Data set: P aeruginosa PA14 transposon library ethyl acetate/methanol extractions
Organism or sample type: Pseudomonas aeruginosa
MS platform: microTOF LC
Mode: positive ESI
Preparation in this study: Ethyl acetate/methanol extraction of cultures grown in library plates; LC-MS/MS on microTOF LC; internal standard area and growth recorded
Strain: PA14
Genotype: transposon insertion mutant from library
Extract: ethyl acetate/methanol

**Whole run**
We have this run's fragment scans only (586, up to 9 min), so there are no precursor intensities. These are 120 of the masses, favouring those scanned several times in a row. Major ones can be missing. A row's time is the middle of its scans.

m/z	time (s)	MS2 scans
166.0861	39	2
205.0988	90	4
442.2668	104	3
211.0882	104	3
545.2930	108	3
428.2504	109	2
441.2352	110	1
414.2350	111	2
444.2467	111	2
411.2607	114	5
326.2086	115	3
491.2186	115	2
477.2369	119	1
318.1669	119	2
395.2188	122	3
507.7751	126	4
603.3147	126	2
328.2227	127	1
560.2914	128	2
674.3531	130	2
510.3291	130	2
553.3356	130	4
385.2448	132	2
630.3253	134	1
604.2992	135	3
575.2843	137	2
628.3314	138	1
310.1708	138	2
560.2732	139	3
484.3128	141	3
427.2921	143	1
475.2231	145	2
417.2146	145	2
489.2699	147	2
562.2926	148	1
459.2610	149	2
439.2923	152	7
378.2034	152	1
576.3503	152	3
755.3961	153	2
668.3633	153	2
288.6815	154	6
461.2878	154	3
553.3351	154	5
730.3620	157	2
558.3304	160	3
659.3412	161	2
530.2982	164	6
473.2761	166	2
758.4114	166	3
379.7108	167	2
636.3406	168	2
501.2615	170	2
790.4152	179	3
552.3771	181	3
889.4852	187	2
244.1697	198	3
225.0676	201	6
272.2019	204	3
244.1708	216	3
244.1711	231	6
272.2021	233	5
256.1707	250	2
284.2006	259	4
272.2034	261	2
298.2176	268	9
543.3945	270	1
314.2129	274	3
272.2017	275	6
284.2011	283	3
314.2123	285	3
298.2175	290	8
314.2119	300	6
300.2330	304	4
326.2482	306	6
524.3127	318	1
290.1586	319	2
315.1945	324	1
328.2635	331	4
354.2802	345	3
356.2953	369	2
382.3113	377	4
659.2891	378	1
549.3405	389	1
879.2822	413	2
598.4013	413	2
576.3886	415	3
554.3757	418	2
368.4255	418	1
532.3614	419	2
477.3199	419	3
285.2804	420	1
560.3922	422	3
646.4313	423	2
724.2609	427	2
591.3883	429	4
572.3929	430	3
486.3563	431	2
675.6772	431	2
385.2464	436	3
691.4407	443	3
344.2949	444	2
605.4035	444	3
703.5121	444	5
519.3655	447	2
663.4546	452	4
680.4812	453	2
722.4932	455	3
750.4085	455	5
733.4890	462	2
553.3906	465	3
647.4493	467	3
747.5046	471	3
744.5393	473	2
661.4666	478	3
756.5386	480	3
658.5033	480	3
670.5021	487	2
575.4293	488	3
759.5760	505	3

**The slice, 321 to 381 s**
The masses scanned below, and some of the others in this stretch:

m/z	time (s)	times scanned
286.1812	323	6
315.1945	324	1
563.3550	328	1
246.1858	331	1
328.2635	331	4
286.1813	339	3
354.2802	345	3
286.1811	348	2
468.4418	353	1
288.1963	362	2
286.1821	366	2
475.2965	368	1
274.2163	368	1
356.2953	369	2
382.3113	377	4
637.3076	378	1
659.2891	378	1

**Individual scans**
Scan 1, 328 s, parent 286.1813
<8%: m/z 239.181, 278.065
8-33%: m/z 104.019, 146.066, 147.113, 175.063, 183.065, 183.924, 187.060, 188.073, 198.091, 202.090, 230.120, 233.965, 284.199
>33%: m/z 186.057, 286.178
Best ion formula, uncertain: C18H24NO2+. This scan alone may not settle the call. Some main peaks are unassigned, so the spectrum may be mixed.

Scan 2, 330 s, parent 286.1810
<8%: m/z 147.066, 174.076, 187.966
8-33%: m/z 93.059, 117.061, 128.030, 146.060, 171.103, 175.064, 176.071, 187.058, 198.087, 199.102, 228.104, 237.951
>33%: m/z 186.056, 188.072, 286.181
Best ion formula, uncertain: C18H24NO2+.
Peaks: 146.060 C9H8NO+; 186.056 C11H8NO2+; 188.072 C11H10NO2+ loss of C7H14; 228.104 C14H14NO2+ loss of C4H10; 286.181 C18H24NO2+ precursor
Candidates for C18H23NO2 [M+H]+, with the chance of each: 1-hydroxy-2-(non-1-en-1-yl)quinolin-4-one, CCCCCCCC=Cc1cc(=O)c2ccccc2n1O 13%; something else 87%

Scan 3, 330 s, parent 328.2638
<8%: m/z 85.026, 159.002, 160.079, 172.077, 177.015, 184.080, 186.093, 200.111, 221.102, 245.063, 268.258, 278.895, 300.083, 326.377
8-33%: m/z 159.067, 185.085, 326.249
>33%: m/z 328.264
Best ion formula, uncertain: C22H34NO+. This scan alone may not settle the call.

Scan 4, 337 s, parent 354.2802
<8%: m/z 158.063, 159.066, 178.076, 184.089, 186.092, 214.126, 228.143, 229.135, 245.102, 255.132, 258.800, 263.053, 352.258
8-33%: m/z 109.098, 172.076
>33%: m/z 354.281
Best ion formula, uncertain: C24H36NO+. This scan alone may not settle the call.

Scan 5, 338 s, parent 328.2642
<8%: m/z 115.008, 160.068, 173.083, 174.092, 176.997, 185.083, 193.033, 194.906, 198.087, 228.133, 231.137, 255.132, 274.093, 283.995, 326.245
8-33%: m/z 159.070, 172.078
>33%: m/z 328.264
Best ion formula, uncertain: C22H34NO+. This scan alone may not settle the call.
Peaks: 172.078 C11H10NO+; 174.092 C11H12NO+; 328.264 C22H34NO+ precursor
Candidates for C22H33NO [M+H]+, with the chance of each: 2-dodecyl-3-methyl-1H-quinolin-4-one, CCCCCCCCCCCCc1[nH]c2ccccc2c(=O)c1C 14%; something else 86%

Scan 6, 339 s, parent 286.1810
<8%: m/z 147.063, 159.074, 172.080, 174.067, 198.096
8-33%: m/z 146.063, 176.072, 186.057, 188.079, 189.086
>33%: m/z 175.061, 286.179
Ion C18H24NO2+, likely [M+H]+ of C18H23NO2; structure open. This scan alone may not settle the call.
Peaks: 176.072 C10H10NO2+; 286.179 C18H24NO2+ precursor
Candidates for C18H23NO2 [M+H]+, with the chance of each: 1-hydroxy-2-(non-1-en-1-yl)quinolin-4-one, CCCCCCCC=Cc1cc(=O)c2ccccc2n1O 14%; CCCCCCCC=Cc1[nH]c2ccccc2c(=O)c1O (in silico) 6%; something else 80%

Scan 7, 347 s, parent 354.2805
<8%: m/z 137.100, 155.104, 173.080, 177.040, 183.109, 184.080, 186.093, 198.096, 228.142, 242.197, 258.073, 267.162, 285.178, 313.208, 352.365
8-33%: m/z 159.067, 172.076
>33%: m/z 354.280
Best ion formula, uncertain: C24H36NO+.
Peaks: 172.076 C11H10NO+; 186.093 C12H12NO+; 354.280 C24H36NO+ precursor

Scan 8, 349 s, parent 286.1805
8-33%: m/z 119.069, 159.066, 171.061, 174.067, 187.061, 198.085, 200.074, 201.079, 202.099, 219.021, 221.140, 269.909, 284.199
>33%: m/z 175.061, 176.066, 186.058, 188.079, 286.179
Ion formula C18H24NO2+; adduct and structure open. This scan alone may not settle the call. Some main peaks are unassigned, so the spectrum may be mixed.

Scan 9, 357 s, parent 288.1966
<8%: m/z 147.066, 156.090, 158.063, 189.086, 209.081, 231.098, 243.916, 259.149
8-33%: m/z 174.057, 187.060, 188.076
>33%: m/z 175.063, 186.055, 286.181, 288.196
Ion formula C18H26NO2+; adduct and structure open.

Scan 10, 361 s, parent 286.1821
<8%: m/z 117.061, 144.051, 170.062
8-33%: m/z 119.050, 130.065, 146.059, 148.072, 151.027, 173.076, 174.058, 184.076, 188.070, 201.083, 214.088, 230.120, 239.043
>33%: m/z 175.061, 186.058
Best ion formula, uncertain: C18H24NO2+. This scan alone may not settle the call.
Peaks: 119.050 C8H7O+; 130.065 C9H8N+; 146.059 C9H8NO+; 170.062 C11H8NO+; 184.076 C12H10NO+; 188.070 C11H10NO2+ loss of C7H14; 214.088 C13H12NO2+ loss of C5H12; 230.120 C14H16NO2+ loss of C4H8
Candidates for C18H23NO2 [M+H]+, with the chance of each: 1-hydroxy-2-(non-1-en-1-yl)quinolin-4-one, CCCCCCCC=Cc1cc(=O)c2ccccc2n1O 11%; something else 89%

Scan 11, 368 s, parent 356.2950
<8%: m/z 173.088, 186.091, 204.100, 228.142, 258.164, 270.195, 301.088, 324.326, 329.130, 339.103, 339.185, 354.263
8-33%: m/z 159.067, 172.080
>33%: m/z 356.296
Best ion formula, uncertain: C24H38NO+.

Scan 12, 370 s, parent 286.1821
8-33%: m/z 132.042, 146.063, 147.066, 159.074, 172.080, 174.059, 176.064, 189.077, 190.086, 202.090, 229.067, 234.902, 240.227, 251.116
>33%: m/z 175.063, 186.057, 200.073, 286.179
Best ion formula, uncertain: C18H24NO2+.
Peaks: 186.057 C11H8NO2+; 190.086 C11H12NO2+ loss of C7H12; 200.073 C12H10NO2+ loss of C6H14; 286.179 C18H24NO2+ precursor
Candidates for C18H23NO2 [M+H]+, with the chance of each: 1-hydroxy-2-(non-1-en-1-yl)quinolin-4-one, CCCCCCCC=Cc1cc(=O)c2ccccc2n1O 34%; something else 66%

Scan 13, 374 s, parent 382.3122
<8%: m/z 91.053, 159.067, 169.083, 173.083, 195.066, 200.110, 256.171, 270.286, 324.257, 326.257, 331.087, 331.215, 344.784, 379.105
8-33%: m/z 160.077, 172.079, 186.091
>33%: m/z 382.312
Best ion formula, uncertain: C26H40NO+. This scan alone may not settle the call.

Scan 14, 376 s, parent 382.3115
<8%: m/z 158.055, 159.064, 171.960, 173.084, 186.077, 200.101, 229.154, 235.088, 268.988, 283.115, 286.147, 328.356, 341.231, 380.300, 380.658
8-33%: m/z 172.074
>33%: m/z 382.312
Best ion formula, uncertain: C26H40NO+. This scan alone may not settle the call.

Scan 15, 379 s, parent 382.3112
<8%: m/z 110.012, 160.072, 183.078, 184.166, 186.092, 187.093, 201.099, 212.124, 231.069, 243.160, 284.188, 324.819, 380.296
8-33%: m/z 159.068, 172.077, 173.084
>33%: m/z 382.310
Ion C26H40NO+, likely [M+H]+ of C26H39NO; structure open. This scan alone may not settle the call.
Peaks: 172.077 C11H10NO+; 186.092 C12H12NO+; 382.310 C26H40NO+ precursor
Candidates for C26H39NO [M+H]+, with the chance of each: CCCCCCC=CCCCCCCCCCc1cc(=O)c2ccccc2[nH]1 (in silico) 10%; something else 90%

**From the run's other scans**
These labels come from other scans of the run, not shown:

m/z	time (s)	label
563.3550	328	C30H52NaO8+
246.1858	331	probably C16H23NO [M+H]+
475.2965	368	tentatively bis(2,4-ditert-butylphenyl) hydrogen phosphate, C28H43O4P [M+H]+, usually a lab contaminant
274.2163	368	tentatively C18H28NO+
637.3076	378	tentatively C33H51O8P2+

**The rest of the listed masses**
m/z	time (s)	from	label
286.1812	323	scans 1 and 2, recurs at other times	tentatively C18H24NO2+ (the spectrum may be mixed) (perhaps background, or a peak's tail)
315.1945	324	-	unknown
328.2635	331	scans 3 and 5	tentatively C22H34NO+
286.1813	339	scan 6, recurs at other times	probably C18H23NO2 [M+H]+ (perhaps background, or a peak's tail)
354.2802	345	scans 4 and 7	tentatively C24H36NO+
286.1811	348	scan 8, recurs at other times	probably C18H24NO2+ (the spectrum may be mixed) (perhaps background, or a peak's tail)
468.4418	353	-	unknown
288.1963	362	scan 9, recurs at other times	probably C18H26NO2+ (perhaps background, or a peak's tail)
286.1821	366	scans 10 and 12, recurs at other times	tentatively C18H24NO2+ (perhaps background, or a peak's tail)
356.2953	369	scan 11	tentatively C24H38NO+
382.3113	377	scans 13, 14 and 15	probably C26H39NO [M+H]+
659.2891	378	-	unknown